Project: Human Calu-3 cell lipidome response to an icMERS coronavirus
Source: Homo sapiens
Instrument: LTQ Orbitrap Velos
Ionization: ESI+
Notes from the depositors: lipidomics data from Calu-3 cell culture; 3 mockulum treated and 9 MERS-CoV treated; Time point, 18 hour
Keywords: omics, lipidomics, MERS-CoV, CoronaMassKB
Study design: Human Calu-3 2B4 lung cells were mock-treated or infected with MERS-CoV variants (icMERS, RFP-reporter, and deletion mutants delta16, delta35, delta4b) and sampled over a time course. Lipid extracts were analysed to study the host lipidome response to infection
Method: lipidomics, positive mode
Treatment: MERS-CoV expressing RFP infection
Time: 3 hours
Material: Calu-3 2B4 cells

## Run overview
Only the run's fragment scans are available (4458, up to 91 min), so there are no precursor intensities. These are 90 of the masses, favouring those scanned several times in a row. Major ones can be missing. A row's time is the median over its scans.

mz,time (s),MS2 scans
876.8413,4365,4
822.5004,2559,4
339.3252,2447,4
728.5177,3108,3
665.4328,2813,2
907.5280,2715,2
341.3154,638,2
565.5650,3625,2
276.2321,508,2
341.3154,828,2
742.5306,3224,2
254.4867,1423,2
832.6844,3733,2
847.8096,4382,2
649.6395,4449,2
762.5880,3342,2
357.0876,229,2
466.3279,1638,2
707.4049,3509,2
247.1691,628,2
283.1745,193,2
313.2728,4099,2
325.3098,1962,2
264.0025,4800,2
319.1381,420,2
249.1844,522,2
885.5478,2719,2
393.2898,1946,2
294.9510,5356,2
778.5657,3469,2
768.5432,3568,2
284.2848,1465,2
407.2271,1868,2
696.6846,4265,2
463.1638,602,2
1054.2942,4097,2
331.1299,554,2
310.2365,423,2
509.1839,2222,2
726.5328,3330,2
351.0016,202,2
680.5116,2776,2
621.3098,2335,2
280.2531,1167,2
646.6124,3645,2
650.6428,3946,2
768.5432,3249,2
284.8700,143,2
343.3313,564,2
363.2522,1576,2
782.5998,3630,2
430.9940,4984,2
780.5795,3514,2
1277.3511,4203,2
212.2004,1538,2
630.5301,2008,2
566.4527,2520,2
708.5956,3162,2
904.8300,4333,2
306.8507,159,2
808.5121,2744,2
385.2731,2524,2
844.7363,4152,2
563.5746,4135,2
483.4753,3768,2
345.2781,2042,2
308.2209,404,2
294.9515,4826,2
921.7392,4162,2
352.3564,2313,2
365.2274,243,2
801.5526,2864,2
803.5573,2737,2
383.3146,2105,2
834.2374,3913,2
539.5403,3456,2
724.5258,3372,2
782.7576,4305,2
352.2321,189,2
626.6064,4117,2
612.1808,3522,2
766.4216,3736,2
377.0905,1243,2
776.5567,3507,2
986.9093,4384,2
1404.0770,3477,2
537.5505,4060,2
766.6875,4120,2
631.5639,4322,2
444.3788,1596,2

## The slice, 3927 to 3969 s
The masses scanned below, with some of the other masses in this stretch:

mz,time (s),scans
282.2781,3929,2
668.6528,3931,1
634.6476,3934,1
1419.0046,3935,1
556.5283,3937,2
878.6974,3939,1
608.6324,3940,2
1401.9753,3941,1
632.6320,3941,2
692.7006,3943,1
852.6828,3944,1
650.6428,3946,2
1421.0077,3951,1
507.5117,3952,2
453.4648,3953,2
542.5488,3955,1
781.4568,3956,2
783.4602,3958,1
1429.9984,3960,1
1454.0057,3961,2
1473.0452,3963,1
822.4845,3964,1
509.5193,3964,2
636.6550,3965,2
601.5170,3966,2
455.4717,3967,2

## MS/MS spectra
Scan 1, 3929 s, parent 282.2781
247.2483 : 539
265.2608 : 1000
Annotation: Best ion formula, uncertain: C18H36NO+. Some main peaks are unassigned, so the spectrum may be mixed.

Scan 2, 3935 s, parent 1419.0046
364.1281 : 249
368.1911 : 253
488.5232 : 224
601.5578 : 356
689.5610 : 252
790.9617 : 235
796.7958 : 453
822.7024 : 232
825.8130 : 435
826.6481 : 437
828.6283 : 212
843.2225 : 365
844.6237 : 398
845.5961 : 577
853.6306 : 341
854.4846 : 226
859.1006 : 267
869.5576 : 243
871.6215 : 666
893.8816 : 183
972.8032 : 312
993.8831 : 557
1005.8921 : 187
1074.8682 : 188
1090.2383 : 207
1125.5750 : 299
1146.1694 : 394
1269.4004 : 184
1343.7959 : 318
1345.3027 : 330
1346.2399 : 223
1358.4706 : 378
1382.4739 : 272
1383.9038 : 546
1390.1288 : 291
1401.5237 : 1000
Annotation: Best ion formula, uncertain: C77H146NO17P2+. This scan alone may not settle the call. Some main peaks are unassigned, so the spectrum may be mixed.

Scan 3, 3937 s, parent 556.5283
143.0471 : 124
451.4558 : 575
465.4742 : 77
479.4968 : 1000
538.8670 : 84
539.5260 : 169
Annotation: Best ion formula, uncertain: C34H70NO4+. This scan alone may not settle the call. Some main peaks are unassigned, so the spectrum may be mixed.

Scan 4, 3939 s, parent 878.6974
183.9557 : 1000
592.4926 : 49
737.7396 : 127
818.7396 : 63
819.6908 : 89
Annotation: Best ion formula, uncertain: C52H97NO7P+.

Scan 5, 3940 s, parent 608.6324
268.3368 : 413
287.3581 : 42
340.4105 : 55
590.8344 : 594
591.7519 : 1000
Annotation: Best ion formula, uncertain: C40H82NO2+. Some main peaks are unassigned, so the spectrum may be mixed.

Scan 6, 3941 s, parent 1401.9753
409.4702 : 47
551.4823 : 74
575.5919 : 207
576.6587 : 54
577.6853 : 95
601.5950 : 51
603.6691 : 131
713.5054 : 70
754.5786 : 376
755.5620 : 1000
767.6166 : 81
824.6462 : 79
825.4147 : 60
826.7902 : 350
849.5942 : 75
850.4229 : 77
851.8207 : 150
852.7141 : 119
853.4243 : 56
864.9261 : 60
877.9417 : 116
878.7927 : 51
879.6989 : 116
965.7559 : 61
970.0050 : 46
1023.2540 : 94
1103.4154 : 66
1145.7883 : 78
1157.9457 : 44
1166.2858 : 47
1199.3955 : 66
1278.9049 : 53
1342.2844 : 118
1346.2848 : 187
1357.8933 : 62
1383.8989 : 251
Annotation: Best ion formula, uncertain: C77H143O17P2+. This ion alone may not settle the call. Some main peaks are unassigned, so the spectrum may be mixed.

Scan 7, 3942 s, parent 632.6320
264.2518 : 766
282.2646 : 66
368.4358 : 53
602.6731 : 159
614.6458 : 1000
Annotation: The ion is C42H82NO2+. This scan alone may not settle the call. Some main peaks are unassigned, so the spectrum may be mixed.

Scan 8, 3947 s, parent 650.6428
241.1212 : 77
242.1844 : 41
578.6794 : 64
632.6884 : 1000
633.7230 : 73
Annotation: Best ion formula, uncertain: C42H84NO3+. This scan alone may not settle the call. Some main peaks are unassigned, so the spectrum may be mixed.

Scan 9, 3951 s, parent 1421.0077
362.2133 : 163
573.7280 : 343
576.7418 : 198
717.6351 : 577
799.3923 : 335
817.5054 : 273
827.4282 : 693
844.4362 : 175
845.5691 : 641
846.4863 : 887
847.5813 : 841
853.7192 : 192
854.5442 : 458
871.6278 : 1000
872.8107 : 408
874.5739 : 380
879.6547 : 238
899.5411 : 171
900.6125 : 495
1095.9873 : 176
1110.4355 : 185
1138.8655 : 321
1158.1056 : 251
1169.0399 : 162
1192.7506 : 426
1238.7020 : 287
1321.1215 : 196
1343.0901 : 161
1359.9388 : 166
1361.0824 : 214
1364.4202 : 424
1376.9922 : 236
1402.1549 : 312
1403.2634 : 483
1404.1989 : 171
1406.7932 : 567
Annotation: Best ion formula, uncertain: C77H146NO17P2+. The selected precursor is its M+2 isotope peak.

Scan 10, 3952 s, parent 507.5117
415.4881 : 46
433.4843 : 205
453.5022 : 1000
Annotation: Best ion formula, uncertain: C34H67O2+. This scan alone may not settle the call.
Annotated peaks: 453.5022 C31H65O+ (loss of C3H2O)

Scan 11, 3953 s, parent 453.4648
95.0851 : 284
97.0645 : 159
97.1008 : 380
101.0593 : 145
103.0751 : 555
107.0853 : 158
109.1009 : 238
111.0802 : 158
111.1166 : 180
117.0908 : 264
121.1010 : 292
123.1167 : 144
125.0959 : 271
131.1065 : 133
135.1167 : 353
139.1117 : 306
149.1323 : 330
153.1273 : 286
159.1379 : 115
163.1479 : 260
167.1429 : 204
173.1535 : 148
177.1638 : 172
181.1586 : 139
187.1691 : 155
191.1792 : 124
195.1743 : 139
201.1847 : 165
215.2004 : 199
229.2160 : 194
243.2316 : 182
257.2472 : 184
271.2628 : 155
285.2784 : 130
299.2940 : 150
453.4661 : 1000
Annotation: [M+H]+ of C30H60O2; a weak lead is methyl nonacosanoate, CCCCCCCCCCCCCCCCCCCCCCCCCCCCC(=O)OC or something close to it. Likely class: Fatty Acyls.
Candidates for C30H60O2 [M+H]+, with the chance of each: 0.37 methyl nonacosanoate, CCCCCCCCCCCCCCCCCCCCCCCCCCCCC(=O)OC; 0.06 ethyl octacosanoate, CCCCCCCCCCCCCCCCCCCCCCCCCCCC(=O)OCC; 0.04 Octyl docosanoate, CCCCCCCCCCCCCCCCCCCCCC(=O)OCCCCCCCC; 0.53 none of these
Annotated peaks: 95.0851 C7H11+; 97.0645 C6H9O+; 97.1008 C7H13+; 101.0593 C5H9O2+; 103.0751 C5H11O2+; 107.0853 C8H11+; 109.1009 C8H13+; 111.0802 C7H11O+; 111.1166 C8H15+; 117.0908 C6H13O2+; 121.1010 C9H13+; 123.1167 C9H15+; 125.0959 C8H13O+; 131.1065 C7H15O2+; 135.1167 C10H15+; 139.1117 C9H15O+; 149.1323 C11H17+; 153.1273 C10H17O+; 159.1379 C9H19O2+; 163.1479 C12H19+; 167.1429 C11H19O+; 173.1535 C10H21O2+; 177.1638 C13H21+; 181.1586 C12H21O+; 187.1691 C11H23O2+; 191.1792 C14H23+; 195.1743 C13H23O+; 201.1847 C12H25O2+; 215.2004 C13H27O2+; 229.2160 C14H29O2+; 243.2316 C15H31O2+; 257.2472 C16H33O2+ (loss of C14H28); 271.2628 C17H35O2+ (loss of C13H26); 285.2784 C18H37O2+ (loss of C12H24); 299.2940 C19H39O2+ (loss of C11H22); 453.4661 C30H61O2+ (precursor)

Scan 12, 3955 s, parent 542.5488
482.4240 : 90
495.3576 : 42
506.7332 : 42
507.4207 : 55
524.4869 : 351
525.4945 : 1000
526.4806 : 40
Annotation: Best ion formula, uncertain: C34H72NO3+. This scan alone may not settle the call. Some main peaks are unassigned, so the spectrum may be mixed.

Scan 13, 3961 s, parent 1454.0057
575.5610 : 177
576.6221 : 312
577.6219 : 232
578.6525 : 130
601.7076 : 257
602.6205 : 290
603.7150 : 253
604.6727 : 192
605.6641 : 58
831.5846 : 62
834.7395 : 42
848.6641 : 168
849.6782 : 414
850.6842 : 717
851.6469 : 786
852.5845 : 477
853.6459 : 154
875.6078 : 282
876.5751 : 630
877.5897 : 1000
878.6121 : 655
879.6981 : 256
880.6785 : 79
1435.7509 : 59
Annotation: Best ion formula, uncertain: C81H147O17P2+. This ion alone may not settle the call. Some main peaks are unassigned, so the spectrum may be mixed.

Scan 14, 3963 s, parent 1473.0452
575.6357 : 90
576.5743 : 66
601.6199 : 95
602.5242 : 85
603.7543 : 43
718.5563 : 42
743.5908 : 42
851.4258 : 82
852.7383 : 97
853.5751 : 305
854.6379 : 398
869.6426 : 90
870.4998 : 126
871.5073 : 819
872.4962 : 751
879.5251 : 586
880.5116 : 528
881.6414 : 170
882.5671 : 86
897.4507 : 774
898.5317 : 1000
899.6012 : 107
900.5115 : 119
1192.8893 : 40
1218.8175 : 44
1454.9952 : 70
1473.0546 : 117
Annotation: Best ion formula, uncertain: C81H152NO17P2+. This scan alone may not settle the call. Some main peaks are unassigned, so the spectrum may be mixed.

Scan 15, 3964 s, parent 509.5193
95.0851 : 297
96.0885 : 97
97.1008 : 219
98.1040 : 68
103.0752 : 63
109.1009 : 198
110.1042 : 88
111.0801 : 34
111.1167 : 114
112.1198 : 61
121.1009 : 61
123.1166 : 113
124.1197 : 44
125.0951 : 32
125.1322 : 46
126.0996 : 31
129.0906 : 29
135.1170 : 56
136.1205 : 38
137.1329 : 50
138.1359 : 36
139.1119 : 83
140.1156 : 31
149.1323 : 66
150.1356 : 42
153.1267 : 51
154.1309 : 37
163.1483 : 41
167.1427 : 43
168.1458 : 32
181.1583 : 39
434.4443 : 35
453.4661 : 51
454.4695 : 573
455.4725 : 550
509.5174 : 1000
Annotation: Fragments with one fitting formula: 167.1427 C11H19O+, 163.1483 C12H19+, 149.1323 C11H17+, 139.1119 C9H15O+, 137.1329 C10H17+, 135.1170 C10H15+, 129.0906 C7H13O2+, 125.1322 C9H17+, 123.1166 C9H15+, 121.1009 C9H13+, 111.1167 C8H15+, 111.0801 C7H11O+, 109.1009 C8H13+, 103.0752 C5H11O2+, 97.1008 C7H13+, 95.0851 C7H11+.

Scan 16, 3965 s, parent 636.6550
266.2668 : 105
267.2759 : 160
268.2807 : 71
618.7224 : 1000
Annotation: Reads as inorganic or metal-containing ion.

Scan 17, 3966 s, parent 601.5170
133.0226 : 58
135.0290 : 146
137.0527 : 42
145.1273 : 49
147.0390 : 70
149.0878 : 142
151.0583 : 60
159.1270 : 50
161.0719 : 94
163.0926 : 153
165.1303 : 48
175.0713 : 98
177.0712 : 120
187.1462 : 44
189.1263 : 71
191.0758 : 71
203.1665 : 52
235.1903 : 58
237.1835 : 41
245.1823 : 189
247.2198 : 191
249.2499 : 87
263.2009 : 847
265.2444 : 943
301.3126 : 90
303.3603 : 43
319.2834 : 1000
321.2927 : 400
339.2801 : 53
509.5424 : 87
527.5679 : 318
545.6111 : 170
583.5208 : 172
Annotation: Best ion formula, uncertain: C39H69O4+. This scan alone may not settle the call.

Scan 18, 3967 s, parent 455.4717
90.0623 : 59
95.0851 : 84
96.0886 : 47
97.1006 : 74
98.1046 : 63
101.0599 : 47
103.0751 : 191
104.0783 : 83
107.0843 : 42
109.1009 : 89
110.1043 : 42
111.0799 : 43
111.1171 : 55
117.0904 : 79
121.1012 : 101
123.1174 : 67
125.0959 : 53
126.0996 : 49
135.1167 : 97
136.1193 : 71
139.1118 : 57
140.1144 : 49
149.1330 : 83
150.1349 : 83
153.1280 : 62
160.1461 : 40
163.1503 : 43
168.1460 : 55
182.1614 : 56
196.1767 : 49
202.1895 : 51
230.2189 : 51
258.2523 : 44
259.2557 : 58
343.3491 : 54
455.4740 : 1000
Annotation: Fragments with one fitting formula: 139.1118 C9H15O+, 135.1167 C10H15+, 125.0959 C8H13O+, 123.1174 C9H15+, 121.1012 C9H13+, 111.1171 C8H15+, 109.1009 C8H13+, 103.0751 C5H11O2+, 101.0599 C5H9O2+, 97.1006 C7H13+, 95.0851 C7H11+.

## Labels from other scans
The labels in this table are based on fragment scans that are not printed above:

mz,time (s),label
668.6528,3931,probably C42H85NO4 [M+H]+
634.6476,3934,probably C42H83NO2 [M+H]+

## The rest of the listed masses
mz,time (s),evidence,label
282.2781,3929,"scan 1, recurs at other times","tentatively C18H36NO+ (the spectrum may be mixed) (perhaps background, or a peak's tail)"
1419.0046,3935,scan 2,tentatively C77H146NO17P2+ (the spectrum may be mixed)
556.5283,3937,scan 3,tentatively C34H70NO4+ (the spectrum may be mixed)
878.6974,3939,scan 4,tentatively C52H97NO7P+
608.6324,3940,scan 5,tentatively C40H82NO2+ (the spectrum may be mixed)
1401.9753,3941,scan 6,tentatively C77H143O17P2+ (the spectrum may be mixed)
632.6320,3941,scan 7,probably C42H82NO2+ (the spectrum may be mixed)
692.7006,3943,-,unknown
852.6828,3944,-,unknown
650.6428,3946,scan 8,tentatively C42H84NO3+ (the spectrum may be mixed)
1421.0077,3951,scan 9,perhaps an isotope peak of C77H146NO17P2+
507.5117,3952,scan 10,tentatively C34H67O2+
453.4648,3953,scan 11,"tentatively methyl nonacosanoate or an isomer, C30H60O2 [M+H]+"
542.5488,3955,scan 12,tentatively C34H72NO3+ (the spectrum may be mixed)
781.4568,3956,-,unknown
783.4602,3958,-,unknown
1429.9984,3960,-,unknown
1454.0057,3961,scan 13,tentatively C81H147O17P2+ (the spectrum may be mixed)
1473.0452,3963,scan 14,tentatively C81H152NO17P2+ (the spectrum may be mixed)
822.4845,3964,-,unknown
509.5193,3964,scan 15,unknown
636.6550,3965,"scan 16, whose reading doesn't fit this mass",unknown
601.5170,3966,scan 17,tentatively C39H69O4+
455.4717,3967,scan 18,unknown